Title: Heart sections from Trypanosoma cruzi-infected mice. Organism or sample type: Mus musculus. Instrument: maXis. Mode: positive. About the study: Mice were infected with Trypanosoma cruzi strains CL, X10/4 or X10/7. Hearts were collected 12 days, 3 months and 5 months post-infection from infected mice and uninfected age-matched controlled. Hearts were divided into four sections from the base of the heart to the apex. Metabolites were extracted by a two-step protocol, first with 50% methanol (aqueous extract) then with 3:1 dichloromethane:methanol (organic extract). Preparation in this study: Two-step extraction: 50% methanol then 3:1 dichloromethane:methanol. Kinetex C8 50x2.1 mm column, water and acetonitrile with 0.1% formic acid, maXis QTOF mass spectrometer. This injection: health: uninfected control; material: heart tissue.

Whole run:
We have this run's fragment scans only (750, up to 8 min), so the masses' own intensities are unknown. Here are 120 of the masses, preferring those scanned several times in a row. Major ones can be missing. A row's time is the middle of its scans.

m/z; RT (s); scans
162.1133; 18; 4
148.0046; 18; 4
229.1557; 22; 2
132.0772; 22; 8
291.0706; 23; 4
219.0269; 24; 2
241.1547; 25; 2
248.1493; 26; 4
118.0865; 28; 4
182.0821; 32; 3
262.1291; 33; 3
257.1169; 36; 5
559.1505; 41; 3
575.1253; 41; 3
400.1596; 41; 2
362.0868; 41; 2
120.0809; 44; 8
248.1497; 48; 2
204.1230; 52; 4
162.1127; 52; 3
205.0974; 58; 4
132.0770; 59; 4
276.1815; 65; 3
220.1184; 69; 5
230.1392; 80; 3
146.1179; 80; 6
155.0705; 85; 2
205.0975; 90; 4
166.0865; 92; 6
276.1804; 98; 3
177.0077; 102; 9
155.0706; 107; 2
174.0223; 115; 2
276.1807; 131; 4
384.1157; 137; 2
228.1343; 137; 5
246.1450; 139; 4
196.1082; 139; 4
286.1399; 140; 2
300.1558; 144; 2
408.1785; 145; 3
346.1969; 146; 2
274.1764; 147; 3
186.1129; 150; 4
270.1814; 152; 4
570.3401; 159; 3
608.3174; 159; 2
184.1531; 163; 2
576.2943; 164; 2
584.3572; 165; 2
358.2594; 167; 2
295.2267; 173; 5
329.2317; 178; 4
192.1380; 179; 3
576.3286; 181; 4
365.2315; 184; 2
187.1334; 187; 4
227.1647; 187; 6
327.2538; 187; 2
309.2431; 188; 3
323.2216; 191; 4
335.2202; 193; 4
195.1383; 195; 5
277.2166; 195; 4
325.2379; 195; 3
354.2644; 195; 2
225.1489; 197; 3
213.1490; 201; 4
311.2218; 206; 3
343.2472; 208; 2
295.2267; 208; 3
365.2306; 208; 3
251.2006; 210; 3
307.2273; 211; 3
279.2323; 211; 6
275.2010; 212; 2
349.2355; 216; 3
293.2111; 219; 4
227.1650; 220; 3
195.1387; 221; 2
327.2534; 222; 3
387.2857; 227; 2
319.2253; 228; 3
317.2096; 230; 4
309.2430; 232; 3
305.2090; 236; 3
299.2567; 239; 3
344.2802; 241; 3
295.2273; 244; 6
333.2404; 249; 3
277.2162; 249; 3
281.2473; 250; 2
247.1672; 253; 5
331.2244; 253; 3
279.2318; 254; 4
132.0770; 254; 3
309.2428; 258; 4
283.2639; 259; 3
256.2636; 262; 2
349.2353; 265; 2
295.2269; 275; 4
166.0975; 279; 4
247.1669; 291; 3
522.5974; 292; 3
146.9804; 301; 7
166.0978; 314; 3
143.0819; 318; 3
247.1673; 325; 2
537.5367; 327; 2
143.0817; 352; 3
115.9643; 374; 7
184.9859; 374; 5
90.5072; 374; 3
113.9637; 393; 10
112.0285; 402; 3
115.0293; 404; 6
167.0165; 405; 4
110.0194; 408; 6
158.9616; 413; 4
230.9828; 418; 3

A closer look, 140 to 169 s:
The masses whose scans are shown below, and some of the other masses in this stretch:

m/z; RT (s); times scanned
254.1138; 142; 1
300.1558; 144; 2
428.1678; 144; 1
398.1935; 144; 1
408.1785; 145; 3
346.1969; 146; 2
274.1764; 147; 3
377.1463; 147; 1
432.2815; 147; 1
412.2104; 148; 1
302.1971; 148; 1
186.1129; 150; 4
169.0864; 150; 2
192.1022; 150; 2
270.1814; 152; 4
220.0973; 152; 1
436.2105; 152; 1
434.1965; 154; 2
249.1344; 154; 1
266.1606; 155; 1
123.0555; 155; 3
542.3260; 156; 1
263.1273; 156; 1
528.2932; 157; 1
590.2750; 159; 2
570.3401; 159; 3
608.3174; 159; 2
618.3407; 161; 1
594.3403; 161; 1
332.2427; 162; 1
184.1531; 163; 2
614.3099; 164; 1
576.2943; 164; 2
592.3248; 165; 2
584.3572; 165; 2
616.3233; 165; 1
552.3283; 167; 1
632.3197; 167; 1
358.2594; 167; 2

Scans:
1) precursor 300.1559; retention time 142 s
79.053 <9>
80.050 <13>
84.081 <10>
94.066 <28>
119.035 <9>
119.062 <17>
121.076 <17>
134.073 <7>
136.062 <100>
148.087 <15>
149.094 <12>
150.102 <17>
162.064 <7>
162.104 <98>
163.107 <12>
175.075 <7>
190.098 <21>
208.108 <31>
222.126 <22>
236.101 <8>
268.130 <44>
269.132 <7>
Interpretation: Losses from the precursor: CH4O to 268.130. Fragments with one fitting formula: 94.066 C6H8N+, 84.081 C5H10N+. Candidate ion formulas, none certain: C13H22N3O5+ 0.30. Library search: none.

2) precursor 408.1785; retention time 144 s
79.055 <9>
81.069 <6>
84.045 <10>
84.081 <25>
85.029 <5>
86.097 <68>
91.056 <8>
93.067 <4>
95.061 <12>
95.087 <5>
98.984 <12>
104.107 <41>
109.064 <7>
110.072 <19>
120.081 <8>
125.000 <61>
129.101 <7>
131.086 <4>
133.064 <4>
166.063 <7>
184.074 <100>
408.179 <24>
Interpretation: Tentative composition C17H31NO8P+. Confidence 0.70.
Assigned peaks: 79.055 C6H7+; 81.069 C6H9+; 84.045 C4H6NO+; 84.081 C5H10N+; 85.029 C4H5O2+; 86.097 C5H12N+; 91.056 C7H7+; 95.087 C7H11+; 98.984 H4O4P+; 104.107 C5H14NO+; 109.064 C7H9O+; 120.081 C8H10N+; 125.000 C2H6O4P+; 131.086 C10H11+; 133.064 C9H9O+; 166.063 C5H13NO3P+; 184.074 C5H15NO4P+; 408.179 C17H31NO8P+ precursor

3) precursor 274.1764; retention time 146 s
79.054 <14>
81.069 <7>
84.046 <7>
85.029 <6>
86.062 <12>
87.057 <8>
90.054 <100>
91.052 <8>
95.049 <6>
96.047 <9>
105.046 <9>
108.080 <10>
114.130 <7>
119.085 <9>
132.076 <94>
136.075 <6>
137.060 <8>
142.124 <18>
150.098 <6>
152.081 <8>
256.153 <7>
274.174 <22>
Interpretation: Tentative composition C12H24N3O4+. Confidence 0.82. Likely class: Carboxylic acids and derivatives. This scan alone may not settle the call.
Assigned peaks: 79.054 C6H7+; 81.069 C6H9+; 85.029 C4H5O2+; 90.054 C3H8NO2+; 95.049 C6H7O+; 105.046 C6H5N2+; 108.080 C7H10N+; 119.085 C9H11+; 132.076 C4H10N3O2+; 136.075 C8H10NO+; 137.060 C8H9O2+; 142.124 C8H16NO+; 274.174 C12H24N3O4+ precursor

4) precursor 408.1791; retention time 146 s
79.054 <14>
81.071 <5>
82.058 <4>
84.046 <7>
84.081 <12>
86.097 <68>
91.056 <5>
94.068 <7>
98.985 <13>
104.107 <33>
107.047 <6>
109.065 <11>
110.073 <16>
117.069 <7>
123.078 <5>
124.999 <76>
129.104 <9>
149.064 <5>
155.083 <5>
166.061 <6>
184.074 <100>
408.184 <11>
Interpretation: Tentative composition C17H31NO8P+. Confidence 0.70.
Assigned peaks: 79.054 C6H7+; 81.071 C6H9+; 84.046 C4H6NO+; 84.081 C5H10N+; 86.097 C5H12N+; 98.985 H4O4P+; 104.107 C5H14NO+; 109.065 C7H9O+; 117.069 C9H9+; 124.999 C2H6O4P+; 155.083 C5H16O3P+; 166.061 C5H13NO3P+

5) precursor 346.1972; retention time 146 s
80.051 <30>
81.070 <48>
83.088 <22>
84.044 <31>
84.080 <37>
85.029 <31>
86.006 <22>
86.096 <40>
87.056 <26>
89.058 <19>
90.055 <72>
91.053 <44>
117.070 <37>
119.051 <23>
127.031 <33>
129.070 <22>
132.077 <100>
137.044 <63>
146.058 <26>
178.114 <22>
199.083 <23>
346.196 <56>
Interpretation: Fragments with one fitting formula: 129.070 C10H9+, 117.070 C9H9+, 90.055 C3H8NO2+, 87.056 C3H7N2O+, 86.096 C5H12N+, 85.029 C4H5O2+, 84.080 C5H10N+, 81.070 C6H9+. No formula scored well. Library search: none.

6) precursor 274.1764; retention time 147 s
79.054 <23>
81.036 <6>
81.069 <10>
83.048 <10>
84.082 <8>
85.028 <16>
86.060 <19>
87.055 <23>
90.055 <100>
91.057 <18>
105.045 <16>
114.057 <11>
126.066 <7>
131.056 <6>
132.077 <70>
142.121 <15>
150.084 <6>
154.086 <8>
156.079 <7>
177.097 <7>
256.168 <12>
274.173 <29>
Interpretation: Tentative composition C12H24N3O4+. Confidence 0.82. Likely class: Carboxylic acids and derivatives. This scan alone may not settle the call.
Assigned peaks: 79.054 C6H7+; 81.069 C6H9+; 83.048 C5H7O+; 84.082 C5H10N+; 85.028 C4H5O2+; 86.060 C4H8NO+; 87.055 C3H7N2O+; 90.055 C3H8NO2+; 105.045 C6H5N2+; 126.066 C5H8N3O+; 132.077 C4H10N3O2+; 142.121 C8H16NO+; 154.086 C8H12NO2+; 256.168 C12H22N3O3+ (H2O lost); 274.173 C12H24N3O4+ precursor

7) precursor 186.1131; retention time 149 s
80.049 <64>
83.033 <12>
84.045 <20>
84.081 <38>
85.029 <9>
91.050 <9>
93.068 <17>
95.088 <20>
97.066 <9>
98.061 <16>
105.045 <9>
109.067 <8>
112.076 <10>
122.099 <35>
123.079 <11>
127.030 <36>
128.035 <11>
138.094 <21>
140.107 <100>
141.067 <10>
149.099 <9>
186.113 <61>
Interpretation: Ion C9H16NO3+, likely [M+H]+ of C9H15NO3; structure open. Confidence 0.88.
Assigned peaks: 80.049 C5H6N+; 84.045 C4H6NO+; 84.081 C5H10N+; 85.029 C4H5O2+; 97.066 C6H9O+ (C3H7NO2 lost); 98.061 C5H8NO+ (C4H8O2 lost); 112.076 C6H10NO+ (C3H6O2 lost); 140.107 C8H14NO+ (CH2O2 lost); 186.113 C9H16NO3+ precursor

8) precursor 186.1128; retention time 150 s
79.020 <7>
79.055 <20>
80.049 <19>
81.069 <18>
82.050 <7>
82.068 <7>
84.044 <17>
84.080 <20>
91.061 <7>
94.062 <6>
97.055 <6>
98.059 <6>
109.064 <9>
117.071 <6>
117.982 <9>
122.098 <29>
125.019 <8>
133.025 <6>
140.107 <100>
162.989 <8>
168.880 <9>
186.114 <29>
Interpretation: Ion C9H16NO3+, likely [M+H]+ of C9H15NO3; structure open. Confidence 0.84.
Assigned peaks: 79.055 C6H7+; 80.049 C5H6N+; 81.069 C6H9+; 84.044 C4H6NO+; 84.080 C5H10N+; 98.059 C5H8NO+ (C4H8O2 lost); 109.064 C7H9O+ (C2H7NO2 lost); 122.098 C8H12N+ (CH2O2 + H2O lost); 140.107 C8H14NO+ (CH2O2 lost)

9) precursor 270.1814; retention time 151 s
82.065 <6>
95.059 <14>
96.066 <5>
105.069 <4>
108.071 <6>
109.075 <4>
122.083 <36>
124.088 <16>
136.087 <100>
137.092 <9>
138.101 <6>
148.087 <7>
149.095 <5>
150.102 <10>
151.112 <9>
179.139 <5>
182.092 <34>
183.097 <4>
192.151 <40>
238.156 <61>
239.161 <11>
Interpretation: Ion C13H24N3O3+, likely [M+H]+ of C13H23N3O3; structure open. Confidence 0.82.
Assigned peaks: 82.065 C5H8N+; 95.059 C5H7N2+; 105.069 C8H9+; 109.075 C6H9N2+; 124.088 C6H10N3+; 136.087 C7H10N3+; 148.087 C8H10N3+; 150.102 C8H12N3+; 151.112 C10H15O+; 179.139 C7H19N2O3+ (C6H5N lost); 182.092 C8H12N3O2+ (C5H12O lost); 192.151 C11H18N3+ (C2H6O3 lost); 238.156 C12H20N3O2+ (CH4O lost)

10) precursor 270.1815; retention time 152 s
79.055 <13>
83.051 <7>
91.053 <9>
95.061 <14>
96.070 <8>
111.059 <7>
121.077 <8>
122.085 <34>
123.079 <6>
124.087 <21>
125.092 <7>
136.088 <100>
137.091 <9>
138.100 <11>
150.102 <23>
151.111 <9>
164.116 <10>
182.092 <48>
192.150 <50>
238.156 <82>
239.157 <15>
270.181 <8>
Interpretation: Ion C13H24N3O3+, likely [M+H]+ of C13H23N3O3; structure open. Confidence 0.81.
Assigned peaks: 79.055 C6H7+; 83.051 C5H7O+; 91.053 C7H7+; 95.061 C5H7N2+; 121.077 C7H9N2+; 124.087 C6H10N3+; 150.102 C8H12N3+; 182.092 C8H12N3O2+ (C5H12O lost); 192.150 C11H18N3+ (C2H6O3 lost); 238.156 C12H20N3O2+ (CH4O lost); 270.181 C13H24N3O3+ precursor

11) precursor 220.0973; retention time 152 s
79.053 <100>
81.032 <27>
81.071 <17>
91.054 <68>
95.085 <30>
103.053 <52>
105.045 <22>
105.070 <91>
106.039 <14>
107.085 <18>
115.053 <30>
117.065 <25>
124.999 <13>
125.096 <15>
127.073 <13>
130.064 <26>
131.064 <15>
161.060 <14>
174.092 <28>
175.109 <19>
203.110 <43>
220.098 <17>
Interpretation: Tentative composition C12H14NO3+. Confidence 0.88.
Assigned peaks: 79.053 C6H7+; 81.071 C6H9+; 91.054 C7H7+; 95.085 C7H11+; 103.053 C8H7+; 105.070 C8H9+; 107.085 C8H11+; 115.053 C9H7+; 161.060 C10H9O2+ (C2H5NO lost); 174.092 C11H12NO+ (CH2O2 lost); 220.098 C12H14NO3+ precursor

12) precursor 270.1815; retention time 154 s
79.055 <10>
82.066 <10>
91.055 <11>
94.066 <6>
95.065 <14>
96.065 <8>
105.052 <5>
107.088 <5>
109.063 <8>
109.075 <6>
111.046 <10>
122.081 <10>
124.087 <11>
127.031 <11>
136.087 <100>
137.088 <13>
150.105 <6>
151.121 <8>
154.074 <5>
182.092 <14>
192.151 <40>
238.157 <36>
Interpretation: Ion C13H24N3O3+, likely [M+H]+ of C13H23N3O3; structure open. Confidence 0.79.
Assigned peaks: 79.055 C6H7+; 82.066 C5H8N+; 91.055 C7H7+; 94.066 C6H8N+; 109.075 C6H9N2+; 122.081 C4H12NO3+; 124.087 C6H10N3+; 136.087 C7H10N3+; 182.092 C8H12N3O2+ (C5H12O lost); 192.151 C11H18N3+ (C2H6O3 lost); 238.157 C12H20N3O2+ (CH4O lost)

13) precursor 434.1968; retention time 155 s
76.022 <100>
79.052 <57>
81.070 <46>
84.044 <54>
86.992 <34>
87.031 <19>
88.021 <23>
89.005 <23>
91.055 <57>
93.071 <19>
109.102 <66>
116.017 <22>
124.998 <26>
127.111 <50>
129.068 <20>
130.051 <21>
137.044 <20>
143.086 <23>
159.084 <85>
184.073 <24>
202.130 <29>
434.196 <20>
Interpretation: Ion C18H32N3O7S+, likely [M+H]+ of C18H31N3O7S; structure open. Confidence 0.92. Likely class: Carboxylic acids and derivatives. This scan alone may not settle the call.
Assigned peaks: 76.022 C2H6NS+; 81.070 C6H9+; 84.044 C4H6NO+; 86.992 C3H3OS+; 88.021 C3H6NS+; 89.005 C3H5OS+; 91.055 C7H7+; 93.071 C7H9+; 109.102 C8H13+; 116.017 C4H6NOS+; 124.998 C4HN2O3+; 127.111 C8H15O+; 130.051 C5H8NO3+; 137.044 C4H9O5+; 143.086 C11H11+; 159.084 C8H15OS+; 434.196 C18H32N3O7S+ precursor
Chance of each structure for C18H31N3O7S [M+H]+: CCCCCC(=O)CCSCC(NC(=O)CCC(N)C(=O)O)C(=O)NCC(=O)O (in silico) (13%); CCCCCC(CC=O)SCC(NC(=O)CCC(N)C(=O)O)C(=O)NCC(=O)O (10%); not listed (77%)

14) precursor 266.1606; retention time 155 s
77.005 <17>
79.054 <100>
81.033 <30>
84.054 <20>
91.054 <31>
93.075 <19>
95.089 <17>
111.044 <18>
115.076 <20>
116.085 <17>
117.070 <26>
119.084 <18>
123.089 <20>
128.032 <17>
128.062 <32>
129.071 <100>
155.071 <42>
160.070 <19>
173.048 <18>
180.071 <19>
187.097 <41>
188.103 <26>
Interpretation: Candidate ion formulas, none certain: C11H24NO6+ 0.26. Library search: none.

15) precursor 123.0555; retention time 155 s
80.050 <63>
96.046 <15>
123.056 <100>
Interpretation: [M+H]+ of C6H6N2O; a weak lead is Nicotinamide, NC(=O)c1cccnc1 or something close to it. Confidence 0.62. Likely class: Pyridines and derivatives.
Assigned peaks: 80.050 C5H6N+ (HNCO lost); 123.056 C6H7N2O+ precursor
Chance of each structure for C6H6N2O [M+H]+: Nicotinamide, NC(=O)c1cccnc1 (44%); Isonicotinamide, NC(=O)c1ccncc1 (8%); not listed (48%)

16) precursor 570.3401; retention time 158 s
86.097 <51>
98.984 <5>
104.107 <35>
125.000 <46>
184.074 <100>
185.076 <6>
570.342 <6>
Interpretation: Fragments with one fitting formula: 104.107 C5H14NO+, 86.097 C5H12N+. Candidate ion formulas, none certain: C31H49NNaO7+ 0.17. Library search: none.

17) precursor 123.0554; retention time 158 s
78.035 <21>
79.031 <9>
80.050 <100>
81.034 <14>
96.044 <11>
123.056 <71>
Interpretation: Likely Nicotinamide, NC(=O)c1cccnc1 (C6H6N2O, [M+H]+). Confidence 0.88. Likely class: Pyridines and derivatives.
Assigned peaks: 78.035 C5H4N+ (CH3NO lost); 80.050 C5H6N+ (HNCO lost); 81.034 C5H5O+ (CH2N2 lost); 96.044 C5H6NO+ (HCN lost); 123.056 C6H7N2O+ precursor
Chance of each structure for C6H6N2O [M+H]+: Nicotinamide, NC(=O)c1cccnc1 (88%); not listed (12%)

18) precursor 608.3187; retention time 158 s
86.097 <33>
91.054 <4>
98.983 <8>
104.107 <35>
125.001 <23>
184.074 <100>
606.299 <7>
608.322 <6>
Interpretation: Ion C28H51NO11P+, likely [M+H]+ of C28H50NO11P; structure open. Confidence 0.73.
Assigned peaks: 86.097 C5H12N+; 91.054 C7H7+; 98.983 H4O4P+; 104.107 C5H14NO+; 125.001 C2H6O4P+; 184.074 C5H15NO4P+; 608.322 C28H51NO11P+ precursor
Chance of each structure for C28H50NO11P [M+H]+: 2-(prostaglandin G2)-glycero-3-phosphocholine, CCCCCC(C=CC1C2CC(OO2)C1CC=CCCCC(=O)OC(CO)COP(=O)([O-])OCC[N+](C)(C)C)OO (44%); not listed (56%)

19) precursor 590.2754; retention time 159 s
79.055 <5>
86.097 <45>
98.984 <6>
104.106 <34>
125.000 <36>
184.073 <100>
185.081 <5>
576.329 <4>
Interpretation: Fragments with one fitting formula: 104.106 C5H14NO+, 86.097 C5H12N+, 79.055 C6H7+. No formula scored well. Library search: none.

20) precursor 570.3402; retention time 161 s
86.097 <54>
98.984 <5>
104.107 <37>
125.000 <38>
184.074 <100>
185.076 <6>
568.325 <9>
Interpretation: Fragments with one fitting formula: 104.107 C5H14NO+, 86.097 C5H12N+. No formula scored well. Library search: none.

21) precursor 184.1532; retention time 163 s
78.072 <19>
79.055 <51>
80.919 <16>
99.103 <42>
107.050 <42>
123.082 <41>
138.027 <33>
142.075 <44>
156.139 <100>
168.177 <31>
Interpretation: Reads as inorganic or metal-containing ion. This scan alone may not settle the call. Confidence 0.78.

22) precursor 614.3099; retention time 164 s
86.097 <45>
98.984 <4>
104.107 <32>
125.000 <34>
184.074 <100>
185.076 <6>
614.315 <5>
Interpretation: The ion is C28H50NNaO10P+. Confidence 0.96. Likely class: Fatty Acyls. Another ion of the same compound would help confirm this.
Assigned peaks: 86.097 C5H12N+; 104.107 C5H14NO+

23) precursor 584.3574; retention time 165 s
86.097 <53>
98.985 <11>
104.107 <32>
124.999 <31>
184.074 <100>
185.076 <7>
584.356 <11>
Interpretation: Tentatively the lipid PC 19:0;O2 (C27H54NO10P, [M+H]+). Confidence 0.64.
Assigned peaks: 86.097 C5H12N+; 98.985 H4O4P+; 104.107 C5H14NO+; 124.999 C2H6O4P+; 584.356 C27H55NO10P+ precursor

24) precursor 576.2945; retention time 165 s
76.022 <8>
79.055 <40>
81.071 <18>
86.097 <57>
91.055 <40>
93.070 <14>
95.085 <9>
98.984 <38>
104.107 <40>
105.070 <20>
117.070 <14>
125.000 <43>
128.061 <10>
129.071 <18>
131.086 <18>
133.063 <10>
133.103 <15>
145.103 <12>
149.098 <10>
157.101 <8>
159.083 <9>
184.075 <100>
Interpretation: Fragments with one fitting formula: 131.086 C10H11+, 129.071 C10H9+, 105.070 C8H9+, 104.107 C5H14NO+, 93.070 C7H9+, 91.055 C7H7+, 86.097 C5H12N+, 81.071 C6H9+, 79.055 C6H7+. Candidate ion formulas, none certain: C27H47NO10P+ 0.34. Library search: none.

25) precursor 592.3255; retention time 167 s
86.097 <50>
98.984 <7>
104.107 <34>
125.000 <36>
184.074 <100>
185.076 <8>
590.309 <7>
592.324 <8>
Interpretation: [M+H]+ of C28H50NO10P; a weak lead is 2-(prostaglandin H2)-glycero-3-phosphocholine, CCCCCC(O)C=CC1C2CC(OO2)C1CC=CCCCC(=O)OC(CO)COP(=O)([O-])OCC[N+](C)(C)C or something close to it. Confidence 0.51. Likely class: Fatty Acyls.
Assigned peaks: 86.097 C5H12N+; 98.984 H4O4P+; 104.107 C5H14NO+; 125.000 C2H6O4P+; 184.074 C5H15NO4P+; 592.324 C28H51NO10P+ precursor
Chance of each structure for C28H50NO10P [M+H]+: 2-(prostaglandin H2)-glycero-3-phosphocholine, CCCCCC(O)C=CC1C2CC(OO2)C1CC=CCCCC(=O)OC(CO)COP(=O)([O-])OCC[N+](C)(C)C (16%); 2-(prostaglandin E2)-glycero-3-phosphocholine, CCCCCC(O)C=CC1C(O)CC(=O)C1CC=CCCCC(=O)OC(CO)COP(=O)([O-])OCC[N+](C)(C)C (12%); not listed (72%)

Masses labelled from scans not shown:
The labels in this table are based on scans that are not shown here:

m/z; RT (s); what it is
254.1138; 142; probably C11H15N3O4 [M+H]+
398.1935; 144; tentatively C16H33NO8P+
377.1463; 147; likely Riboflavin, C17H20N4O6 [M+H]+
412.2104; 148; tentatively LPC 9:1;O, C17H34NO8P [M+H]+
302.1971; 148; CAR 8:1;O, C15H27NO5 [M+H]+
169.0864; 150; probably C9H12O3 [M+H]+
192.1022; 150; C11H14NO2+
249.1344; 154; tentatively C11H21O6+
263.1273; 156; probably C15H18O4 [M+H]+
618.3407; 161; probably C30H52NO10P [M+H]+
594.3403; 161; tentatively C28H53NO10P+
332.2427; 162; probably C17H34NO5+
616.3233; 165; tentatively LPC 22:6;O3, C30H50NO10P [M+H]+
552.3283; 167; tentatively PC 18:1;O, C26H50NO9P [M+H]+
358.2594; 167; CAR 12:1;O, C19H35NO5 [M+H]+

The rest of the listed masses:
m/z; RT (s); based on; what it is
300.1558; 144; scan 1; unknown
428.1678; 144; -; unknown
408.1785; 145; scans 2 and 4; tentatively C17H31NO8P+
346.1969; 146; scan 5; unknown
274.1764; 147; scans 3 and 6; tentatively C12H24N3O4+
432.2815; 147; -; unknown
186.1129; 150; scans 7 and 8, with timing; probably [M+NH4]+ of the molecule that gives 169.0864 (C9H12O3)
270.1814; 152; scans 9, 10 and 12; probably C13H23N3O3 [M+H]+
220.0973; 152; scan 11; tentatively C12H14NO3+
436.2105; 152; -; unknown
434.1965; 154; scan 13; probably C18H31N3O7S [M+H]+
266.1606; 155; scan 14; unknown
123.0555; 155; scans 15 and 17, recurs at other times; likely Nicotinamide, C6H6N2O [M+H]+ (perhaps background, or a peak's tail)
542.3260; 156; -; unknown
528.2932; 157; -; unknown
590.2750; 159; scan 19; unknown
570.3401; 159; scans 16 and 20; unknown
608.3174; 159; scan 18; probably C28H50NO11P [M+H]+
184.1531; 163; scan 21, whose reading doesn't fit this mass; unknown
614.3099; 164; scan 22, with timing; probably [M+Na]+ of the molecule that gives 592.3248 (C28H50NO10P)
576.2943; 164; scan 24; unknown
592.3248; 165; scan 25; tentatively 2-(prostaglandin H2)-glycero-3-phosphocholine or an isomer, C28H50NO10P [M+H]+
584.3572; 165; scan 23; tentatively PC 19:0;O2, C27H54NO10P [M+H]+
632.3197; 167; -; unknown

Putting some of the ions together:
- At 150 s, 2 masses probably come from one molecule, C9H12O3: 169.0864 [M+H]+ and 186.1129 [M+NH4]+.
- At 165 s, 2 masses probably come from one molecule, tentatively 2-(prostaglandin H2)-glycero-3-phosphocholine or an isomer (C28H50NO10P): 592.3248 [M+H]+ and 614.3099 [M+Na]+.